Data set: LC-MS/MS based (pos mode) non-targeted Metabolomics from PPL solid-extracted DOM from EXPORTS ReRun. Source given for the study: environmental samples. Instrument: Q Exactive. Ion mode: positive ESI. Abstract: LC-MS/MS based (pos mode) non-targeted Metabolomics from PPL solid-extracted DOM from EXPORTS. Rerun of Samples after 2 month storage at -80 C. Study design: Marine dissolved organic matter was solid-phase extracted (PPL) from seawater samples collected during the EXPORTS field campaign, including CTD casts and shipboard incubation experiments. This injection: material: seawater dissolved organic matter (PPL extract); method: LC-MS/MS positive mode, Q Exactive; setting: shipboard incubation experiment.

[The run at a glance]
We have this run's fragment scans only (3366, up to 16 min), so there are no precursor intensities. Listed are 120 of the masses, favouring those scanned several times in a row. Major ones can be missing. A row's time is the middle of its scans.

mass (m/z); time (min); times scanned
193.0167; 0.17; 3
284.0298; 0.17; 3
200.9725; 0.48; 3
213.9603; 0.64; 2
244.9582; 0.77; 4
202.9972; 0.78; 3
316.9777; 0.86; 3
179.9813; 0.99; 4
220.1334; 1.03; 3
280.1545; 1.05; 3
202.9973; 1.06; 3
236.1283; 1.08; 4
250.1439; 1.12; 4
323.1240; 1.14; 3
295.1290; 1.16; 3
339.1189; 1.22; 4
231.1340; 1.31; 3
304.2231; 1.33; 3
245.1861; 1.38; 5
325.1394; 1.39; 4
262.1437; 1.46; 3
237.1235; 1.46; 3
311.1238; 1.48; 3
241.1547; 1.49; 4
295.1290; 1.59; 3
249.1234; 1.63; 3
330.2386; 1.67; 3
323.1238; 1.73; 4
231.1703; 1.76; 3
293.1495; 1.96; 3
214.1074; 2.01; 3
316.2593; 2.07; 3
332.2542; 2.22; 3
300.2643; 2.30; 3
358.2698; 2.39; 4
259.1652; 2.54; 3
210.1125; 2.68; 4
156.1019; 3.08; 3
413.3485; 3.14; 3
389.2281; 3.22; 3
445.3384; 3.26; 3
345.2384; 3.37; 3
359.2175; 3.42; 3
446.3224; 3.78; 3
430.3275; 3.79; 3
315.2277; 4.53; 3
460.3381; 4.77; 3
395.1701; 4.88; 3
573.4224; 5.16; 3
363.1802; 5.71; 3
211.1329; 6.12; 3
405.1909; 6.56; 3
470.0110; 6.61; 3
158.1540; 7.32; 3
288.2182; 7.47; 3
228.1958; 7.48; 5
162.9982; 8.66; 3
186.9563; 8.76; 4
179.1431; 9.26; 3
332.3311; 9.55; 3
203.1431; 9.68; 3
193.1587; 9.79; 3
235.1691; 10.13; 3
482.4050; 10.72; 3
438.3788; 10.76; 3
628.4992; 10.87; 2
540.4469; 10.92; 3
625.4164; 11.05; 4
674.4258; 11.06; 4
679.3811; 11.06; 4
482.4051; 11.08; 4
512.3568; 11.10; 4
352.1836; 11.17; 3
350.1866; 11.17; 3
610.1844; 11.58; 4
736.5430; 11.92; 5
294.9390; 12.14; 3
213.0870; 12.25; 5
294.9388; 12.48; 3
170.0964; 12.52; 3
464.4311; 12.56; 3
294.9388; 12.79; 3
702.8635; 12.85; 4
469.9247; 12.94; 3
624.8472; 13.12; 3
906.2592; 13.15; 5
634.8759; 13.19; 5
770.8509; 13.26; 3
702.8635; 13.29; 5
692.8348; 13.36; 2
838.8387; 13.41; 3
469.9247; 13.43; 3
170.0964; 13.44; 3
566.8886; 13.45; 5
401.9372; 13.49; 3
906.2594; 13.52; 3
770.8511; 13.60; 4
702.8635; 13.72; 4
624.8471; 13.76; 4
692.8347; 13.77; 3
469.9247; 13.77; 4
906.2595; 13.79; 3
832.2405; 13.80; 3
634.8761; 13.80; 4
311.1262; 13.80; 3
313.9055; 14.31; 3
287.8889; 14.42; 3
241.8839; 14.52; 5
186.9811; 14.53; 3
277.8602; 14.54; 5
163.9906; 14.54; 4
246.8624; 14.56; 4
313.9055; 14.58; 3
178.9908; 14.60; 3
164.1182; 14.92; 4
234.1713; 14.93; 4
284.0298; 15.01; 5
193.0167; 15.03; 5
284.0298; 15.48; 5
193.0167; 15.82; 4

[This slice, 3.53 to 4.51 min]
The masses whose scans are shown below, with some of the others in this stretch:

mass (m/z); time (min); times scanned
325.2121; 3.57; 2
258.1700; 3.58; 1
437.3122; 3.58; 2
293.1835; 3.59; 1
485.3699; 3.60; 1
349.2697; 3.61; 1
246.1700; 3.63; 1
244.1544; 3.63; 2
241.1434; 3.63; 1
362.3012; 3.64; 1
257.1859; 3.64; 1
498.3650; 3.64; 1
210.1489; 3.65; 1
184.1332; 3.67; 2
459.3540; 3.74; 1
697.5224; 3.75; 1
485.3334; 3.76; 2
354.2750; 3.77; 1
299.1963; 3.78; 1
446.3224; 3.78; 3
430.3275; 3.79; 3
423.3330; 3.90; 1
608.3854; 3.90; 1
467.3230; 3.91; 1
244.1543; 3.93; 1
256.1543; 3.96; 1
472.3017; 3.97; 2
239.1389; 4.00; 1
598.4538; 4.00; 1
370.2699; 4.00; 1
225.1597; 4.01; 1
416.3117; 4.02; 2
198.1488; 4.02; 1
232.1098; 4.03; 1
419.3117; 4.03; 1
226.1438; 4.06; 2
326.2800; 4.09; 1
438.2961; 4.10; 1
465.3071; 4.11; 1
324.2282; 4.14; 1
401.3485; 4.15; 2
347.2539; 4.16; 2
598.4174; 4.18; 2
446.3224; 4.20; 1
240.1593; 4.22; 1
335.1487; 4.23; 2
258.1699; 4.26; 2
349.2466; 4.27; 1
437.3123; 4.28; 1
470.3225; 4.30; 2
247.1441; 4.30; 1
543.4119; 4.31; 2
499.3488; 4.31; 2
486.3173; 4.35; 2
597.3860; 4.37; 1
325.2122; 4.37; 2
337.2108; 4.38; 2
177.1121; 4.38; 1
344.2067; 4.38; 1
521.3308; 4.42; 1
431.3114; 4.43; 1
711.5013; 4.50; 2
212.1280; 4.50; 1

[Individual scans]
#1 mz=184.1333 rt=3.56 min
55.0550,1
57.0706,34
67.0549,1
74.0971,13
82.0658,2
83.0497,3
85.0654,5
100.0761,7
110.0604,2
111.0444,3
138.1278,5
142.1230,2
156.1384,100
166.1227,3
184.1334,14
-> The ion is C10H18NO2+. Estimated probability 1.00.
Fragment ions: 57.0706 C4H9+; 74.0971 C4H12N+; 85.0654 C5H9O+ (C5H9NO lost); 100.0761 C5H10NO+ (C5H8O lost); 138.1278 C9H16N+ (CH2O2 lost); 156.1384 C9H18NO+ (CO lost); 184.1334 C10H18NO2+ (precursor)

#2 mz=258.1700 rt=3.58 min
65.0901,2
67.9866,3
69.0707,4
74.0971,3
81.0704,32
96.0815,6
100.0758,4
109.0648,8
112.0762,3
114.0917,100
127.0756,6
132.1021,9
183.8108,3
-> The ion is C13H24NO4+. Estimated probability 0.99.
Fragment ions: 69.0707 C5H9+; 81.0704 C6H9+; 96.0815 C6H10N+; 100.0758 C5H10NO+; 109.0648 C7H9O+; 114.0917 C6H12NO+; 127.0756 C7H11O2+; 132.1021 C6H14NO2+

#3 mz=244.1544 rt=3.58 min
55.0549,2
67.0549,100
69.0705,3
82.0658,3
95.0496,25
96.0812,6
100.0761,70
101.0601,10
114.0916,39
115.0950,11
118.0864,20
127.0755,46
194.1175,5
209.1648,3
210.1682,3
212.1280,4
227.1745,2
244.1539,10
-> The ion is C12H22NO4+. Estimated probability 1.00.
Fragment ions: 67.0549 C5H7+; 95.0496 C6H7O+; 96.0812 C6H10N+; 100.0761 C5H10NO+; 101.0601 C5H9O2+; 114.0916 C6H12NO+; 118.0864 C5H12NO2+; 127.0755 C7H11O2+; 194.1175 C11H16NO2+; 244.1539 C12H22NO4+ (precursor)

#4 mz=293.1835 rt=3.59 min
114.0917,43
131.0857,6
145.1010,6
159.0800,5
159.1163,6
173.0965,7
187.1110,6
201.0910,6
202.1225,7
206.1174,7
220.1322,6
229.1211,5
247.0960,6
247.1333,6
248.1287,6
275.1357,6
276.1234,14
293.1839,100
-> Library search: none. No formula scored well. Small ions: 114.0917 C6H12NO+.

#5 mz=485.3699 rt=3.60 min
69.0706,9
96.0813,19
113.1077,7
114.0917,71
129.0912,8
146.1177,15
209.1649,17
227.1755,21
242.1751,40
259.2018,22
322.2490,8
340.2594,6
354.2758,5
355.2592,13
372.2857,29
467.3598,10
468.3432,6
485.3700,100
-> C25H49N4O5+; most likely C25H48N4O5 as [M+H]+. No structure assigned. Estimated probability 1.00.
Ranked candidates for C25H48N4O5 [M+H]+: 0.21 COC(=O)CCCCCNC(=O)CCCCCNC(=O)CCCCCNC(=O)CCCCCN (in silico); 0.79 other
Fragment ions: 69.0706 C5H9+; 96.0813 C6H10N+; 113.1077 C6H13N2+; 114.0917 C6H12NO+; 129.0912 C7H13O2+; 146.1177 C7H16NO2+; 209.1649 C12H21N2O+; 227.1755 C12H23N2O2+; 242.1751 C13H24NO3+; 259.2018 C13H27N2O3+; 322.2490 C18H32N3O2+; 340.2594 C18H34N3O3+; 354.2758 C19H36N3O3+; 355.2592 C19H35N2O4+; 372.2857 C19H38N3O4+; 467.3598 C25H47N4O4+ (H2O lost); 468.3432 C25H46N3O5+ (NH3 lost); 485.3700 C25H49N4O5+ (precursor)

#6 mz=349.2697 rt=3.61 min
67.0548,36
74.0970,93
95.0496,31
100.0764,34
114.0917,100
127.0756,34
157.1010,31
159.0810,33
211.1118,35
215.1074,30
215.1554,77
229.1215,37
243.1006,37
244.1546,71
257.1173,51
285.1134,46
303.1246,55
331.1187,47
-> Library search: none. No formula scored well. Small ions: 127.0756 C7H11O2+, 114.0917 C6H12NO+, 100.0764 C5H10NO+, 95.0496 C6H7O+, 74.0970 C4H12N+, 67.0548 C5H7+.

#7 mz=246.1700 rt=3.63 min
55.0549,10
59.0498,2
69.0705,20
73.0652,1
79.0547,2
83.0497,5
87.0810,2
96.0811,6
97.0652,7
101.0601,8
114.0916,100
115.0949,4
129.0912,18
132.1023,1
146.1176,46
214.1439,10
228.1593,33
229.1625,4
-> The ion is C12H24NO4+. Estimated probability 1.00.
Fragment ions: 55.0549 C4H7+; 69.0705 C5H9+; 83.0497 C5H7O+; 96.0811 C6H10N+; 97.0652 C6H9O+; 101.0601 C5H9O2+; 114.0916 C6H12NO+; 129.0912 C7H13O2+; 146.1176 C7H16NO2+; 214.1439 C11H20NO3+ (CH4O lost); 228.1593 C12H22NO3+ (H2O lost)

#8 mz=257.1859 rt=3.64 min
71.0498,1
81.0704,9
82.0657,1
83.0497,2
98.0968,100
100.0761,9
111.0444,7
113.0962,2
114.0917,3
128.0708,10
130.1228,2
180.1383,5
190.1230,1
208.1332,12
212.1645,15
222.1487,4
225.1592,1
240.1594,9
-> C13H25N2O3+; most likely C13H24N2O3 as [M+H]+. No structure assigned. Estimated probability 0.89.
Fragment ions: 81.0704 C6H9+; 98.0968 C6H12N+; 100.0761 C5H10NO+; 111.0444 C6H7O2+; 128.0708 C6H10NO2+; 180.1383 C11H18NO+ (C2H7NO2 lost); 208.1332 C12H18NO2+; 212.1645 C12H22NO2+ (CH3NO lost); 240.1594 C13H22NO3+ (NH3 lost)

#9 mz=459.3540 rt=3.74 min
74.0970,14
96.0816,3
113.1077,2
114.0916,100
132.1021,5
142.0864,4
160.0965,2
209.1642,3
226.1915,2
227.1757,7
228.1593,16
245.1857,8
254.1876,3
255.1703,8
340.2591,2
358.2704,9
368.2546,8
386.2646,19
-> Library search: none. Tentative formulas, best first: C23H47N4O5+, score 0.25. Small ions: 114.0916 C6H12NO+, 74.0970 C4H12N+.

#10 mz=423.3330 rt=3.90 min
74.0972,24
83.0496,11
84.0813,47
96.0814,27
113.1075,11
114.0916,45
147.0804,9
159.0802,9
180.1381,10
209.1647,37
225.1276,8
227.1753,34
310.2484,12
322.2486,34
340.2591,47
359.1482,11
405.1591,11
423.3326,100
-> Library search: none. No formula scored well. Small ions: 147.0804 C10H11O+, 114.0916 C6H12NO+, 113.1075 C6H13N2+, 96.0814 C6H10N+, 84.0813 C5H10N+, 83.0496 C5H7O+. Commonly read as 84.0813 (lysine or pipecolate immonium), though other structures fit.

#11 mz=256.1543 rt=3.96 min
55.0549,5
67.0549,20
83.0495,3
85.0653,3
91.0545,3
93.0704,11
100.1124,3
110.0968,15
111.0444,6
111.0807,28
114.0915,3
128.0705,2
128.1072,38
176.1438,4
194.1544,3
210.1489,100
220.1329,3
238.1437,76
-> C13H22NO4+; most likely C13H21NO4 as [M+H]+. No structure assigned. Estimated probability 0.77.
Fragment ions: 55.0549 C4H7+; 67.0549 C5H7+; 93.0704 C7H9+; 110.0968 C7H12N+; 111.0444 C6H7O2+; 111.0807 C7H11O+; 128.1072 C7H14NO+; 210.1489 C12H20NO2+ (CH2O2 lost); 238.1437 C13H20NO3+ (H2O lost)

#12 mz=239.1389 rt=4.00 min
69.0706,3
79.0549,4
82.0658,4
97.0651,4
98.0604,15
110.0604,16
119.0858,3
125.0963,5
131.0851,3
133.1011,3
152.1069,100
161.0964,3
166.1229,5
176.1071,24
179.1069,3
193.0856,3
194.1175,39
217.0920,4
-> The ion is C12H19N2O3+. Estimated probability 1.00.
Fragment ions: 97.0651 C6H9O+; 98.0604 C5H8NO+; 110.0604 C6H8NO+; 125.0963 C8H13O+; 152.1069 C9H14NO+ (C3H5NO2 lost); 166.1229 C10H16NO+ (C2H3NO2 lost); 176.1071 C11H14NO+ (CH5NO2 lost); 194.1175 C11H16NO2+ (CH3NO lost)

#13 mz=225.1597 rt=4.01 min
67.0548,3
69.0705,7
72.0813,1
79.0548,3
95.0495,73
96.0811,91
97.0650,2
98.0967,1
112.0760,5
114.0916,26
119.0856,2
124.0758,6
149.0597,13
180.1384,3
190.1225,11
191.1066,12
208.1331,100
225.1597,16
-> The ion is C12H21N2O2+. Estimated probability 0.99.
Fragment ions: 69.0705 C5H9+; 95.0495 C6H7O+; 96.0811 C6H10N+; 112.0760 C6H10NO+; 114.0916 C6H12NO+; 124.0758 C7H10NO+; 190.1225 C12H16NO+ (H2O + NH3 lost); 208.1331 C12H18NO2+ (NH3 lost); 225.1597 C12H21N2O2+ (precursor)

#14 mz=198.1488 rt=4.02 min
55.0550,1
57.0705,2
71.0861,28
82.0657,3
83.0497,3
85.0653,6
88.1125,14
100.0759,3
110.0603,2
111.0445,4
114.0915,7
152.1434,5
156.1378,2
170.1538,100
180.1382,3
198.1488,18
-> The ion is C11H20NO2+. Estimated probability 1.00.
Fragment ions: 71.0861 C5H11+; 85.0653 C5H9O+; 88.1125 C5H14N+; 114.0915 C6H12NO+ (C5H8O lost); 152.1434 C10H18N+ (CH2O2 lost); 170.1538 C10H20NO+ (CO lost); 198.1488 C11H20NO2+ (precursor)

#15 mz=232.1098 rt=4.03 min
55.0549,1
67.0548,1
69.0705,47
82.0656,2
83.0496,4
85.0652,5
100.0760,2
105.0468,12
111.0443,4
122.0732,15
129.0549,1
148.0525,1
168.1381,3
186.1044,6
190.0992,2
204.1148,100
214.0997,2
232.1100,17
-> The ion is C11H19ClNO2+. Estimated probability 0.99.
Fragment ions: 69.0705 C5H9+; 85.0652 C5H9O+; 105.0468 C5H10Cl+; 111.0443 C6H7O2+; 122.0732 C5H13ClN+; 186.1044 C10H17ClN+ (CH2O2 lost); 204.1148 C10H19ClNO+ (CO lost); 232.1100 C11H19ClNO2+ (precursor)

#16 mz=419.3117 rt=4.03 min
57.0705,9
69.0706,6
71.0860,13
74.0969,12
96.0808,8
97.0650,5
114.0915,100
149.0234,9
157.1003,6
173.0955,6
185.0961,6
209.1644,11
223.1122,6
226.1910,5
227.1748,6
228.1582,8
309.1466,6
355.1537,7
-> Tentative composition C21H43N2O6+. Estimated probability 0.54.
Fragment ions: 57.0705 C4H9+; 69.0706 C5H9+; 71.0860 C5H11+; 74.0969 C4H12N+; 96.0808 C6H10N+; 97.0650 C6H9O+; 114.0915 C6H12NO+; 149.0234 C8H5O3+; 173.0955 C12H13O+; 185.0961 C13H13O+; 209.1644 C12H21N2O+; 223.1122 C16H15O+

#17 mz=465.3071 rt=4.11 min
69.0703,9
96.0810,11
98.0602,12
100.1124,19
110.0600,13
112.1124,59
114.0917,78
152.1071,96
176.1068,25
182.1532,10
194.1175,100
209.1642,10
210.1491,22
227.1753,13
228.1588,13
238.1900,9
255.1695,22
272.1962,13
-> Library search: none. No formula scored well. Small ions: 152.1071 C9H14NO+, 114.0917 C6H12NO+, 112.1124 C7H14N+, 110.0600 C6H8NO+, 100.1124 C6H14N+, 98.0602 C5H8NO+, 96.0810 C6H10N+, 69.0703 C5H9+.

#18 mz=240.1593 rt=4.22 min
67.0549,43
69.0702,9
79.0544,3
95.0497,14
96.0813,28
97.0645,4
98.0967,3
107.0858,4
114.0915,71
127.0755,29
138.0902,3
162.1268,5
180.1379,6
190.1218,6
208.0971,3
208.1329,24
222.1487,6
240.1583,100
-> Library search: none. No formula scored well. Neutral losses: CH4O to 208.1329. Small ions: 127.0755 C7H11O2+, 114.0915 C6H12NO+, 96.0813 C6H10N+, 95.0497 C6H7O+, 69.0702 C5H9+.

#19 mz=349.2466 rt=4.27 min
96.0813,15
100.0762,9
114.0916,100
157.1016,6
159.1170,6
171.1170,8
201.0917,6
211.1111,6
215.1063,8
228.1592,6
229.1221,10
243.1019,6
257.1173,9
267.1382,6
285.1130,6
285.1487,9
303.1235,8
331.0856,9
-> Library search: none. No formula scored well. Small ions: 114.0916 C6H12NO+, 100.0762 C5H10NO+, 96.0813 C6H10N+.

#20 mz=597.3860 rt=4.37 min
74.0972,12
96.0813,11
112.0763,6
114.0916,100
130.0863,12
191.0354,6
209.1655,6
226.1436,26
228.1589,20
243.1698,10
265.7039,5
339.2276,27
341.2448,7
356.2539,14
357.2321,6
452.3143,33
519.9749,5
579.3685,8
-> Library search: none. No formula scored well. Small ions: 130.0863 C6H12NO2+, 114.0916 C6H12NO+, 112.0763 C6H10NO+, 96.0813 C6H10N+.

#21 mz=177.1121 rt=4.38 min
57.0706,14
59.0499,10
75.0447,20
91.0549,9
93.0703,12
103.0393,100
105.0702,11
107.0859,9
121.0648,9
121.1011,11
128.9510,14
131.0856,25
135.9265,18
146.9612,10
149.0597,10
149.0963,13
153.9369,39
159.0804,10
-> C8H17O4+; most likely C8H16O4 as [M+H]+. No structure assigned. Estimated probability 0.96.
Fragment ions: 57.0706 C4H9+; 59.0499 C3H7O+; 75.0447 C3H7O2+; 91.0549 C7H7+; 93.0703 C7H9+; 103.0393 C4H7O3+ (C4H10O lost); 105.0702 C8H9+

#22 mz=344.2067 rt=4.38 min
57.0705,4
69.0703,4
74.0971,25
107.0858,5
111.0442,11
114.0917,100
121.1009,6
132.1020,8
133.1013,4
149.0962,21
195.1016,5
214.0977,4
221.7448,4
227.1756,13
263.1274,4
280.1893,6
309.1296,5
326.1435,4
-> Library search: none. Tentative formulas, best first: C17H30NO6+, score 0.68. Under C17H30NO6+: fragments: 195.1016 C11H15O3+, 149.0962 C10H13O+, 133.1013 C10H13+, 121.1009 C9H13+, 111.0442 C6H7O2+, 107.0858 C8H11+, 69.0703 C5H9+, 57.0705 C4H9+.

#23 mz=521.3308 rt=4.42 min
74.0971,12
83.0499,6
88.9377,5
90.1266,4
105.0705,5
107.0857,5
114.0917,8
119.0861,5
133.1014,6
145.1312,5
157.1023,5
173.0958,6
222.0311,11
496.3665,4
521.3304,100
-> C25H46N4NaO6+; most likely C25H46N4O6 as [M+Na]+. No structure assigned. Another ion of the same compound would help confirm this. Estimated probability 0.93.
Fragment ions: 74.0971 C4H12N+; 83.0499 C5H7O+; 105.0705 C8H9+; 107.0857 C8H11+; 114.0917 C6H12NO+; 119.0861 C9H11+; 133.1014 C10H13+; 157.1023 C12H13+; 173.0958 C12H13O+; 521.3304 C25H46N4NaO6+ (precursor)

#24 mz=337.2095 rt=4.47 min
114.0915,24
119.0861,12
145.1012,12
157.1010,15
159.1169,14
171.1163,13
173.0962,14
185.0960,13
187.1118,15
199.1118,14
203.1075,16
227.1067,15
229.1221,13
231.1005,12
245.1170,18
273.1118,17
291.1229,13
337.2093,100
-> C16H30N2NaO4+; most likely C16H30N2O4 as [M+Na]+. No structure assigned. Another ion of the same compound would help confirm this. Estimated probability 0.90.
Fragment ions: 114.0915 C6H12NO+; 119.0861 C9H11+; 145.1012 C11H13+; 157.1010 C12H13+; 159.1169 C12H15+; 171.1163 C13H15+; 173.0962 C12H13O+; 185.0960 C13H13O+; 187.1118 C13H15O+; 199.1118 C14H15O+; 203.1075 C13H15O2+; 337.2093 C16H30N2NaO4+ (precursor)

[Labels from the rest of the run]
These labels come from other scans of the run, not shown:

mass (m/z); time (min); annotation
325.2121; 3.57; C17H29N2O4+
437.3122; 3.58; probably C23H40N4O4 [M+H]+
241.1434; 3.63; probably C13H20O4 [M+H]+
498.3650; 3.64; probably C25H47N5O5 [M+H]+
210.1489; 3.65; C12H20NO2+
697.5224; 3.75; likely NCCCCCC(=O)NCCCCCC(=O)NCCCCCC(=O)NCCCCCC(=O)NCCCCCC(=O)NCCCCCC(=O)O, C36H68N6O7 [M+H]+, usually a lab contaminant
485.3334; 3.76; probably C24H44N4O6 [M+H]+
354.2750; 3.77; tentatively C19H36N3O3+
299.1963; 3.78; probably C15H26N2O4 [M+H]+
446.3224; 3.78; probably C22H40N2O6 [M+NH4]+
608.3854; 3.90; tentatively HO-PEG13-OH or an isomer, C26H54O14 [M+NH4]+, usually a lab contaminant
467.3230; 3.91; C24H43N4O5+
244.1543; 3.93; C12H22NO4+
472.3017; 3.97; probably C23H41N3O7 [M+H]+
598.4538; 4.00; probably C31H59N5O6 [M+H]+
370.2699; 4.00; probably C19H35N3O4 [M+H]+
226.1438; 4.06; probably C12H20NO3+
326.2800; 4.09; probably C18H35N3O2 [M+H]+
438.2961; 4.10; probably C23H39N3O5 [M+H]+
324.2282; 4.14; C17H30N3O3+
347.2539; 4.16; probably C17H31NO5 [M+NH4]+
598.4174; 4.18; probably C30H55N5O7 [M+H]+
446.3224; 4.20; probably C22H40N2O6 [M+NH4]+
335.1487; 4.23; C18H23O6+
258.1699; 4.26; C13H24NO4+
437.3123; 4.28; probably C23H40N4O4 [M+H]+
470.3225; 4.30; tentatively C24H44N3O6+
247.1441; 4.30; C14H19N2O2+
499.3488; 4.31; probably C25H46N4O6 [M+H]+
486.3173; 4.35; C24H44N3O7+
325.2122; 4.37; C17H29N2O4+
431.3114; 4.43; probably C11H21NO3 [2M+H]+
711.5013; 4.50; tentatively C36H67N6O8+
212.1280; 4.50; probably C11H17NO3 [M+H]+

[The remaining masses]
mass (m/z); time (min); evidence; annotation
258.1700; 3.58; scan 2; C13H24NO4+
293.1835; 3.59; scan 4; not assigned
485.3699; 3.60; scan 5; probably C25H48N4O5 [M+H]+
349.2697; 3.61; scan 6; not assigned
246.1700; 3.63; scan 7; C12H24NO4+
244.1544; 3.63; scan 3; C12H22NO4+
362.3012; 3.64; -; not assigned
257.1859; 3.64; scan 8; probably C13H24N2O3 [M+H]+
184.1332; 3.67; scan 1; C10H18NO2+
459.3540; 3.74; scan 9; not assigned
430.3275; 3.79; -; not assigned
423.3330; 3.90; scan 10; not assigned
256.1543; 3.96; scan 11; probably C13H21NO4 [M+H]+
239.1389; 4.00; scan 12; C12H19N2O3+
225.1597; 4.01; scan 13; C12H21N2O2+
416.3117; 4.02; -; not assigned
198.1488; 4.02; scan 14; C11H20NO2+
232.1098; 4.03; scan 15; C11H19ClNO2+
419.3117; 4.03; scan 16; tentatively C21H43N2O6+
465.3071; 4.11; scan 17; not assigned
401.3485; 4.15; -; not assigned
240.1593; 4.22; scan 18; not assigned
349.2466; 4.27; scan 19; not assigned
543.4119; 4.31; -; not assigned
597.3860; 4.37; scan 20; not assigned
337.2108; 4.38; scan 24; probably C16H30N2O4 [M+Na]+
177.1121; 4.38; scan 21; probably C8H16O4 [M+H]+
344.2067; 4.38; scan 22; not assigned
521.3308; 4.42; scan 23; probably C25H46N4O6 [M+Na]+